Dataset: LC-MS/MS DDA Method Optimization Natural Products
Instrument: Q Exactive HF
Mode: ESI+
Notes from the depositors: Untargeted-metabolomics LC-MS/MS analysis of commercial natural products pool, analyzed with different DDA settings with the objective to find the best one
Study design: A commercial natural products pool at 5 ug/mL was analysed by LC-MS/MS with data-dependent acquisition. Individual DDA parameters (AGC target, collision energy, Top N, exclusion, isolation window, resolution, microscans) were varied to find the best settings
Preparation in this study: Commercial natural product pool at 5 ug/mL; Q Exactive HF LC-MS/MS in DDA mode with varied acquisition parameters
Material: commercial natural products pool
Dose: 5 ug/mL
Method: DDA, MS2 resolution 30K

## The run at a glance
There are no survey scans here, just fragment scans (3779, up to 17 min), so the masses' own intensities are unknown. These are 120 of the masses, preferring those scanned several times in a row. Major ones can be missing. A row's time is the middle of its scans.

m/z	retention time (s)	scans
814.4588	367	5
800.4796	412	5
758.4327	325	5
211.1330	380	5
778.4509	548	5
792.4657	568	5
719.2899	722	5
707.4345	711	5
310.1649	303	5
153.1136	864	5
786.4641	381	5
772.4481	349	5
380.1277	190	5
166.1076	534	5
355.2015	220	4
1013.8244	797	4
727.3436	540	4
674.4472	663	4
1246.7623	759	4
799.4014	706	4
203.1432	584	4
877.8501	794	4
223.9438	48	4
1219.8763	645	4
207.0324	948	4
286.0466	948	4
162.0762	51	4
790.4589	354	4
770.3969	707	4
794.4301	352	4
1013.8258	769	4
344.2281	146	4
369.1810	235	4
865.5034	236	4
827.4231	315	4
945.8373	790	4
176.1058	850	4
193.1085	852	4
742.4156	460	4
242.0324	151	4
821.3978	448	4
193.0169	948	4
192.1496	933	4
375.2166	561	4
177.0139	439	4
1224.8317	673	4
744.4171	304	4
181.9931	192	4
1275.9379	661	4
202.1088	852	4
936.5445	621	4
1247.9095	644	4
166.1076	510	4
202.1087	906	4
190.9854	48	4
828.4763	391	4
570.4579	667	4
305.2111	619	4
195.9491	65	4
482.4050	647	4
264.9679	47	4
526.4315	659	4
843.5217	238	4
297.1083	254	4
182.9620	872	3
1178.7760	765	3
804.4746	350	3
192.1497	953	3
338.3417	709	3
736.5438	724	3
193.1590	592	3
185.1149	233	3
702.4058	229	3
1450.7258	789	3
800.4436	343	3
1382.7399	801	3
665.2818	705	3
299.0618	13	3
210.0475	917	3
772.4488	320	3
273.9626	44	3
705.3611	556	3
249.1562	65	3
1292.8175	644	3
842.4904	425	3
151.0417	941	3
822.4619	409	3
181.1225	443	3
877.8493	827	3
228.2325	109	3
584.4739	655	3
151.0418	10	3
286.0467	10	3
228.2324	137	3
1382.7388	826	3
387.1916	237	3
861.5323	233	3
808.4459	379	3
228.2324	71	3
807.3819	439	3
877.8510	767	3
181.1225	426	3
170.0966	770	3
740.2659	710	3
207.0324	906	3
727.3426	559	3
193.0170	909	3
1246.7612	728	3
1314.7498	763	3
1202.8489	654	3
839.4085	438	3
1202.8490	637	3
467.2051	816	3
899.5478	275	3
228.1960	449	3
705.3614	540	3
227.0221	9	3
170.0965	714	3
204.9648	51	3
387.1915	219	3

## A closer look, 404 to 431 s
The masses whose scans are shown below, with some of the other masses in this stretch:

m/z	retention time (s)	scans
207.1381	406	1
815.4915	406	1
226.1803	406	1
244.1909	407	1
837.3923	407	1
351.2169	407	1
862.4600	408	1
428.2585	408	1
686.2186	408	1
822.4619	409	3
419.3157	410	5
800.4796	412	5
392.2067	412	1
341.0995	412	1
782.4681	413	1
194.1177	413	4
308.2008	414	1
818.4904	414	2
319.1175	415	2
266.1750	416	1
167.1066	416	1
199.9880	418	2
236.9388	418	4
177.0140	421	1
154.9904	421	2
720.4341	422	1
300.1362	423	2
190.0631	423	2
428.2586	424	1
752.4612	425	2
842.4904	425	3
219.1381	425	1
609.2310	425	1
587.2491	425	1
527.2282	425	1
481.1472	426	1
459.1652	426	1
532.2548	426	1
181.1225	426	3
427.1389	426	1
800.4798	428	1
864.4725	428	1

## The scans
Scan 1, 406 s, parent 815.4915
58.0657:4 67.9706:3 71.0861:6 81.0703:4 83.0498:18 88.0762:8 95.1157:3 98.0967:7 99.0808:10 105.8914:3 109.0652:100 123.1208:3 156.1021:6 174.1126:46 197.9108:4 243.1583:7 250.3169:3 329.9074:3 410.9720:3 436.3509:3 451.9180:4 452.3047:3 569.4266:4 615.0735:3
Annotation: Composition C41H71N2O14+; not identified further. Estimated probability 0.96.
Peak formulas, by exact mass: 71.0861 C5H11+ | 83.0498 C5H7O+ | 88.0762 C4H10NO+ | 98.0967 C6H12N+ | 99.0808 C6H11O+ | 109.0652 C7H9O+ | 156.1021 C8H14NO2+ | 174.1126 C8H16NO3+ | 569.4266 C29H61O10+

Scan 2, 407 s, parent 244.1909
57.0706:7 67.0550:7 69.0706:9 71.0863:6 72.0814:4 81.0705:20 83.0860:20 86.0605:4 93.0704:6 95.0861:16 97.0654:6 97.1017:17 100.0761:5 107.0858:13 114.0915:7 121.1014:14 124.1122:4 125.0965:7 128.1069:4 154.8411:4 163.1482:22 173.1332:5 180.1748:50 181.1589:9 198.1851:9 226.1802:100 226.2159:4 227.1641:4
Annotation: Likely formula C13H25NO3 ([M+H]+, ion C13H26NO3+). Estimated probability 0.97. Class: Fatty Acyls.
Peak formulas, by exact mass: 57.0706 C4H9+ | 67.0550 C5H7+ | 69.0706 C5H9+ | 71.0863 C5H11+ | 81.0705 C6H9+ | 83.0860 C6H11+ | 86.0605 C4H8NO+ | 93.0704 C7H9+ | 95.0861 C7H11+ | 97.0654 C6H9O+ | 97.1017 C7H13+ | 100.0761 C5H10NO+ | 107.0858 C8H11+ | 114.0915 C6H12NO+ | 121.1014 C9H13+ | 124.1122 C8H14N+ | 125.0965 C8H13O+ | 128.1069 C7H14NO+ | 163.1482 C12H19+ | 173.1332 C13H17+ | 180.1748 C12H22N+ (loss of CH2O2 + H2O) | 181.1589 C12H21O+ (loss of CH5NO2) | 198.1851 C12H24NO+ (loss of CH2O2) | 226.1802 C13H24NO2+ (loss of H2O)
Possible structures for C13H25NO3 [M+H]+ (probability): 13-amino-13-oxotridecanoic acid, NC(=O)CCCCCCCCCCCC(=O)O (in silico): 0.21 | something else: 0.79

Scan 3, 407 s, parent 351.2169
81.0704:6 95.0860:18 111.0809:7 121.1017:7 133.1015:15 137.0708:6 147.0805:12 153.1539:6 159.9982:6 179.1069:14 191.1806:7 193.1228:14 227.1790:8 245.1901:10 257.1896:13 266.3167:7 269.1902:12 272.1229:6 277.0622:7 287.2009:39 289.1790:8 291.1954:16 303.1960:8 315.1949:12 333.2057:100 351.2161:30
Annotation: Composition C20H31O5+; not identified further. Estimated probability 1.00.
Peak formulas, by exact mass: 81.0704 C6H9+ | 95.0860 C7H11+ | 111.0809 C7H11O+ | 121.1017 C9H13+ | 133.1015 C10H13+ | 147.0805 C10H11O+ | 179.1069 C11H15O2+ | 191.1806 C14H23+ | 193.1228 C12H17O2+ | 227.1790 C17H23+ | 245.1901 C17H25O+ | 257.1896 C18H25O+ (loss of C2H6O4) | 269.1902 C19H25O+ | 287.2009 C19H27O2+ (loss of CH2O2 + H2O) | 291.1954 C18H27O3+ (loss of C2H4O2) | 303.1960 C19H27O3+ (loss of CH4O2) | 315.1949 C20H27O3+ (loss of 2 H2O) | 333.2057 C20H29O4+ (loss of H2O) | 351.2161 precursor

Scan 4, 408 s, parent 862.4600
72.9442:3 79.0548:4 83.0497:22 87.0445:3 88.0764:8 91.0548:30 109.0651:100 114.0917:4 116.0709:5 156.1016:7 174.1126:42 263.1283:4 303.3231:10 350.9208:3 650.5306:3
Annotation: Likely formula C45H67NO15 ([M+H]+, ion C45H68NO15+). Estimated probability 0.95. Class: Carboxylic acids and derivatives.
Peak formulas, by exact mass: 83.0497 C5H7O+ | 88.0764 C4H10NO+ | 91.0548 C7H7+ | 109.0651 C7H9O+ | 116.0709 C5H10NO2+ | 156.1016 C8H14NO2+ | 174.1126 C8H16NO3+

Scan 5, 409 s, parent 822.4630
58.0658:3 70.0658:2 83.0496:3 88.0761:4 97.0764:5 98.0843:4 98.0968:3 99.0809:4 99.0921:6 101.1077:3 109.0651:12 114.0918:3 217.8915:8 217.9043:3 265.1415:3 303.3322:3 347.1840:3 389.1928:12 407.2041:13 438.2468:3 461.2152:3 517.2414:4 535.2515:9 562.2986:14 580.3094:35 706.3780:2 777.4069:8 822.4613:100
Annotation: Likely formula C41H69NO14 ([M+Na]+, ion C41H69NNaO14+). Estimated probability 0.97.
Peak formulas, by exact mass: 58.0658 C3H8N+ | 70.0658 C4H8N+ | 83.0496 C5H7O+ | 88.0761 C4H10NO+ | 98.0968 C6H12N+ | 99.0809 C6H11O+ | 109.0651 C7H9O+ | 114.0918 C6H12NO+ | 265.1415 C13H22NaO4+ | 347.1840 C18H28NaO5+ | 389.1928 C20H30NaO6+ | 407.2041 C20H32NaO7+ | 438.2468 C21H37NNaO7+ | 461.2152 C23H34NaO8+ | 517.2414 C26H38NaO9+ | 535.2515 C26H40NaO10+ | 562.2986 C28H45NNaO9+ | 580.3094 C28H47NNaO10+ | 706.3780 C35H57NNaO12+ | 777.4069 C39H62NaO14+ (loss of C2H7N) | 822.4613 precursor
Possible structures for C41H69NO14 [M+Na]+ (probability): Leucomycin A13, CCCCCC(=O)OC1C(C)OC(OC2C(C)OC(OC3C(CC=O)CC(C)C(O)C=CC=CCC(C)OC(=O)CC(O)C3OC)C(O)C2N(C)C)CC1(C)O: 0.43 | COC1C(O)CC(=O)OC(C)CC=CC=CC(O)C(C)CC(CC=O)C1OC1OC(C)C(OC2CC(C)(O)C(OC(=O)CCC(C)C)C(C)O2)C(N(C)C)C1O: 0.07 | CCCCCC(=O)OC1(C)CC(OC2C(C)OC(OC3C(CC=O)CC(C)C(O)C=CC=CCC(C)OC(=O)CC(O)C3OC)C(O)C2N(C)C)OC(C)C1O: 0.05 | something else: 0.45

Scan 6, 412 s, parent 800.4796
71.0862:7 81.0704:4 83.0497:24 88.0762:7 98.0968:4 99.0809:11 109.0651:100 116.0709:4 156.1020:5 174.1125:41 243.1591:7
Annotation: Comes out with scan 5, and the two masses fit one molecule, C41H69NO14, as [M+Na]+ there and [M+H]+ here. That would make the ion C41H70NO14+.
Peak formulas, by exact mass: 71.0862 C5H11+ | 81.0704 C6H9+ | 83.0497 C5H7O+ | 88.0762 C4H10NO+ | 98.0968 C6H12N+ | 99.0809 C6H11O+ | 109.0651 C7H9O+ | 116.0709 C5H10NO2+ | 156.1020 C8H14NO2+ | 174.1125 C8H16NO3+ | 243.1591 C13H23O4+

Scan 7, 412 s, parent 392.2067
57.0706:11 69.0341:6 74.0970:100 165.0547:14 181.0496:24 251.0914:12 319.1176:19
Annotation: Level 4: C21H30NO6+.
Peak formulas, by exact mass: 57.0706 C4H9+ | 69.0341 C4H5O+ | 165.0547 C9H9O3+ | 181.0496 C9H9O4+ | 251.0914 C13H15O5+ | 319.1176 C17H19O6+ (loss of C4H11N)

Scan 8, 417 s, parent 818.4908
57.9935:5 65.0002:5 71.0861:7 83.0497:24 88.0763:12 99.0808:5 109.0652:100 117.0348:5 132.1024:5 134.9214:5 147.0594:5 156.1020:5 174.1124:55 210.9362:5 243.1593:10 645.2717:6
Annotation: Likely formula C41H71NO15 ([M+H]+, ion C41H72NO15+). Estimated probability 0.97.
Peak formulas, by exact mass: 71.0861 C5H11+ | 83.0497 C5H7O+ | 88.0763 C4H10NO+ | 99.0808 C6H11O+ | 109.0652 C7H9O+ | 132.1024 C6H14NO2+ | 156.1020 C8H14NO2+ | 174.1124 C8H16NO3+ | 243.1593 C13H23O4+

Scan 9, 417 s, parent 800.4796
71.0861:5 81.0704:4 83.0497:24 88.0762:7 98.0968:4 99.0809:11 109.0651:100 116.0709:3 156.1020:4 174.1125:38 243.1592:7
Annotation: Appears at about the same time as scan 5, and together they fit one molecule, C41H69NO14, as [M+Na]+ there and [M+H]+ here. So this ion is probably C41H70NO14+.
Peak formulas, by exact mass: 71.0861 C5H11+ | 81.0704 C6H9+ | 83.0497 C5H7O+ | 88.0762 C4H10NO+ | 98.0968 C6H12N+ | 99.0809 C6H11O+ | 109.0651 C7H9O+ | 116.0709 C5H10NO2+ | 156.1020 C8H14NO2+ | 174.1125 C8H16NO3+ | 243.1592 C13H23O4+

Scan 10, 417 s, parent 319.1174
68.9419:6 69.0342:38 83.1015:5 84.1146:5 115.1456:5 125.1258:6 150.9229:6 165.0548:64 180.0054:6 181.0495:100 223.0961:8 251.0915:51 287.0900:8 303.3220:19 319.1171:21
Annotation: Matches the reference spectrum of Dechlorogriseofulvin. Formula C17H18O6, ion [M+H]+, structure COC1=CC(=O)CC(C)C12Oc1cc(OC)cc(OC)c1C2=O. Belongs to Benzofurans.
Peak formulas, by exact mass: 69.0342 C4H5O+ | 165.0548 C9H9O3+ | 181.0495 C9H9O4+ | 223.0961 C12H15O4+ (loss of C5H4O2) | 251.0915 C13H15O5+ (loss of C4H4O) | 319.1171 precursor

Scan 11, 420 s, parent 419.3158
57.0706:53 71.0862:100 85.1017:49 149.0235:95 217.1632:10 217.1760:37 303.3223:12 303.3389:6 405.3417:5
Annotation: Likely formula C26H42O4 ([M+H]+, ion C26H43O4+). Estimated probability 0.96. Class: Benzene and substituted derivatives.
Peak formulas, by exact mass: 57.0706 C4H9+ | 71.0862 C5H11+ | 85.1017 C6H13+ | 149.0235 C8H5O3+

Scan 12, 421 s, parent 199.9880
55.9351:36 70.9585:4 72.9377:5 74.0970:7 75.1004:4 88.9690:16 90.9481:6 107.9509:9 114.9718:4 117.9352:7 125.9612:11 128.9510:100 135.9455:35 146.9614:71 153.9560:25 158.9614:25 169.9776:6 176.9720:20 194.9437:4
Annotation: Reads as inorganic or metal-containing ion. Estimated probability 0.80.

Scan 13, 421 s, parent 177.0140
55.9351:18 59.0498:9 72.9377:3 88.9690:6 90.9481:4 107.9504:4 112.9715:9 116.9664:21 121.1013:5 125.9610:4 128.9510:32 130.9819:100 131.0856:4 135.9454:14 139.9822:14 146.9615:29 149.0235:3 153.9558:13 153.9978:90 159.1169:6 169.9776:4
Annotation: Reads as inorganic or metal-containing ion. Estimated probability 0.80.

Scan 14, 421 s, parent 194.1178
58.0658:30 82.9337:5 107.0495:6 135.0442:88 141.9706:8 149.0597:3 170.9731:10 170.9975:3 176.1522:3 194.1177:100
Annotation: [M]+ of C11H16NO2; best candidate, uncertain: (4-carboxyphenyl)methyl-trimethylazanium, C[N+](C)(C)Cc1ccc(C(=O)O)cc1. Estimated probability 0.56.
Peak formulas, by exact mass: 58.0658 C3H8N+ | 107.0495 C7H7O+ (loss of C4H9NO) | 135.0442 C8H7O2+ (loss of C3H9N) | 194.1177 precursor
Possible structures for C11H16NO2 [M]+ (probability): (4-carboxyphenyl)methyl-trimethylazanium, C[N+](C)(C)Cc1ccc(C(=O)O)cc1: 0.56 | (3-carboxyphenyl)methyl-trimethylazanium, C[N+](C)(C)Cc1cccc(C(=O)O)c1: 0.06 | something else: 0.38

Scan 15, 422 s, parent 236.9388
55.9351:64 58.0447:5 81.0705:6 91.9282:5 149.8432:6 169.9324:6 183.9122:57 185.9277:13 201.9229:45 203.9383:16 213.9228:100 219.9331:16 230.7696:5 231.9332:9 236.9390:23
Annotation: Reads as inorganic or metal-containing ion. Estimated probability 0.80.

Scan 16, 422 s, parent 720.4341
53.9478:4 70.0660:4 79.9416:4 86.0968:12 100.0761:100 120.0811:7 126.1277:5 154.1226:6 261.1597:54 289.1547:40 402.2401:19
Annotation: [M+H]+ of C40H57N5O7; probably Carfilzomib, CC(C)CC(NC(=O)C(CCc1ccccc1)NC(=O)CN1CCOCC1)C(=O)NC(Cc1ccccc1)C(=O)NC(CC(C)C)C(=O)C1(C)CO1 or a near isomer. Estimated probability 0.80. Class: Polypeptides.
Peak formulas, by exact mass: 70.0660 C4H8N+ | 86.0968 C5H12N+ | 100.0761 C5H10NO+ | 120.0811 C8H10N+ | 126.1277 C8H16N+ | 154.1226 C9H16NO+ | 261.1597 C15H21N2O2+ | 289.1547 C16H21N2O3+ | 402.2401 C22H32N3O4+

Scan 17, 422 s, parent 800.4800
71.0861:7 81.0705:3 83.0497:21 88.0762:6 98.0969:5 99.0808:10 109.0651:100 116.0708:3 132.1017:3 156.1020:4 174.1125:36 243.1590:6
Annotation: This mass peaks at the same time as that of scan 5, and the two masses fit one molecule, C41H69NO14, as [M+Na]+ there and [M+H]+ here. That would make the ion C41H70NO14+.
Peak formulas, by exact mass: 71.0861 C5H11+ | 81.0705 C6H9+ | 83.0497 C5H7O+ | 88.0762 C4H10NO+ | 98.0969 C6H12N+ | 99.0808 C6H11O+ | 109.0651 C7H9O+ | 116.0708 C5H10NO2+ | 132.1017 C6H14NO2+ | 156.1020 C8H14NO2+ | 174.1125 C8H16NO3+ | 243.1590 C13H23O4+

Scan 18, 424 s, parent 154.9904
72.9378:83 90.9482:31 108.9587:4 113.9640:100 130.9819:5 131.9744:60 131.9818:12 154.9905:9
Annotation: Reads as inorganic or metal-containing ion. Estimated probability 0.80.

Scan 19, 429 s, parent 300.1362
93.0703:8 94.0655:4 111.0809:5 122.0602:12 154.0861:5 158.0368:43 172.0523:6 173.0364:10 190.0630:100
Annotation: Candidate ion formulas, none certain: C14H23NO4P+, score 0.52; C15H23ClNO3+, score 0.13. Top candidate: [M+H]+ of C14H22NO4P. If C14H23NO4P+: fragment formulas: 190.0630 C7H13NO3P+, 173.0364 C7H10O3P+, 122.0602 C7H8NO+, 111.0809 C7H11O+, 94.0655 C6H8N+, 93.0703 C7H9+.

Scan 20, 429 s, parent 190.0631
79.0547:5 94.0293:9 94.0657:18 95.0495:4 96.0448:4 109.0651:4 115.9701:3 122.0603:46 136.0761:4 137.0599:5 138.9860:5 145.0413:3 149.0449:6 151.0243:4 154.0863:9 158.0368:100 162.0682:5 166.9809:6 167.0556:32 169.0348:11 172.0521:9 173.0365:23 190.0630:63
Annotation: Composition C8H13ClNO2+; not identified further. Estimated probability 0.98.
Peak formulas, by exact mass: 79.0547 C6H7+ | 94.0293 C5H4NO+ | 94.0657 C6H8N+ (loss of C2H5ClO2) | 95.0495 C6H7O+ (loss of C2H6ClNO) | 96.0448 C5H6NO+ (loss of C3H7ClO) | 109.0651 C7H9O+ (loss of CH4ClNO) | 122.0603 C7H8NO+ | 136.0761 C8H10NO+ | 154.0863 C8H12NO2+ (loss of HCl) | 158.0368 C7H9ClNO+ (loss of CH4O) | 162.0682 C7H13ClNO+ (loss of CO) | 172.0521 C8H11ClNO+ (loss of H2O) | 173.0365 C8H10ClO2+ (loss of NH3) | 190.0630 precursor

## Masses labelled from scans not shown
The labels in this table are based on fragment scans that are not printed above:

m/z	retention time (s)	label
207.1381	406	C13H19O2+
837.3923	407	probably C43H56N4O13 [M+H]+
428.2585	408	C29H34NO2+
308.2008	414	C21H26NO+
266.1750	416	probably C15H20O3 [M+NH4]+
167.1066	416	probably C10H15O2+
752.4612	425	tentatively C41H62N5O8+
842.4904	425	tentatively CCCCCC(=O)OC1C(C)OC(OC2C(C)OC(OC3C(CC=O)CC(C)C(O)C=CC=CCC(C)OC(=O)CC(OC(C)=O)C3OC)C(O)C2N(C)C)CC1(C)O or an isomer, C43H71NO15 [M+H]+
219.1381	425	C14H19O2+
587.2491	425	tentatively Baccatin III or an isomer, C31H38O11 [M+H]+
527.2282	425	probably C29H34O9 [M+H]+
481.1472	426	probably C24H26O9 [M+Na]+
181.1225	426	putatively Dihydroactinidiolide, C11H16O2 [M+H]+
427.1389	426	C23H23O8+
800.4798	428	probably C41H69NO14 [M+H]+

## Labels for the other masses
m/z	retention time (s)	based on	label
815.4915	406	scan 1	C41H71N2O14+
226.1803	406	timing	probably [M+H-H2O]+ of the molecule that gives 244.1909 (C13H25NO3)
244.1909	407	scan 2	probably C13H25NO3 [M+H]+
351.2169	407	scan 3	C20H31O5+
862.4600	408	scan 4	probably C45H67NO15 [M+H]+
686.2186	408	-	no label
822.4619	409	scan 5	probably C41H69NO14 [M+Na]+
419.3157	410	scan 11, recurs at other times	probably C26H42O4 [M+H]+ (perhaps background, or a peak's tail)
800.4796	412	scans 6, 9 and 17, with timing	probably [M+H-H2O]+ of the molecule that gives 818.4904 (C41H71NO15)
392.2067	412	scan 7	C21H30NO6+
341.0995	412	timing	probably [M+Na]+ of the molecule that gives 319.1175 (putatively Dechlorogriseofulvin)
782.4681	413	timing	probably [M+H-2H2O]+ of the molecule that gives 818.4904 (C41H71NO15)
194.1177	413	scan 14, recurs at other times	tentatively (4-carboxyphenyl)methyl-trimethylazanium, C11H16NO2 [M]+, usually a lab contaminant (perhaps background, or a peak's tail)
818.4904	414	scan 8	probably C41H71NO15 [M+H]+
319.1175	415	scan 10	putatively Dechlorogriseofulvin, C17H18O6 [M+H]+
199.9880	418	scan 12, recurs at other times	probably an inorganic or metal-containing ion (perhaps background, or a peak's tail)
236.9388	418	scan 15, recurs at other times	probably an inorganic or metal-containing ion (perhaps background, or a peak's tail)
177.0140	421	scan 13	probably an inorganic or metal-containing ion
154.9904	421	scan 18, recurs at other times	probably an inorganic or metal-containing ion (perhaps background, or a peak's tail)
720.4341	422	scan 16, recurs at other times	likely Carfilzomib or an isomer, C40H57N5O7 [M+H]+ (perhaps background, or a peak's tail)
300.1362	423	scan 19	no label
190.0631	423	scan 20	C8H13ClNO2+
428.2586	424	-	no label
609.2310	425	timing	probably [M+Na]+ of the molecule that gives 587.2491 (tentatively Baccatin III or an isomer)
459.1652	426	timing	probably [M+H]+ of the molecule that gives 481.1472 (C24H26O9)
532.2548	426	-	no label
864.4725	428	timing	probably [M+Na]+ of the molecule that gives 842.4904 (C43H71NO15)

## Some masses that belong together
- At 407 s, 2 masses probably come from one molecule, C13H25NO3: 244.1909 [M+H]+ and 226.1803 [M+H-H2O]+.
- At 414 s, 3 masses probably come from one molecule, C41H71NO15: 818.4904 [M+H]+, 800.4796 [M+H-H2O]+ and 782.4681 [M+H-2H2O]+.
- At 415 s, 2 masses probably come from one molecule, putatively Dechlorogriseofulvin (C17H18O6): 319.1175 [M+H]+ and 341.0995 [M+Na]+.
- At 425 s, 2 masses probably come from one molecule, tentatively CCCCCC(=O)OC1C(C)OC(OC2C(C)OC(OC3C(CC=O)CC(C)C(O)C=CC=CCC(C)OC(=O)CC(OC(C)=O)C3OC)C(O)C2N(C)C)CC1(C)O or an isomer (C43H71NO15): 842.4904 [M+H]+ and 864.4725 [M+Na]+.
- At 425 s, 2 masses probably come from one molecule, tentatively Baccatin III or an isomer (C31H38O11): 587.2491 [M+H]+ and 609.2310 [M+Na]+.
- At 426 s, 2 masses probably come from one molecule, C24H26O9: 481.1472 [M+Na]+ and 459.1652 [M+H]+.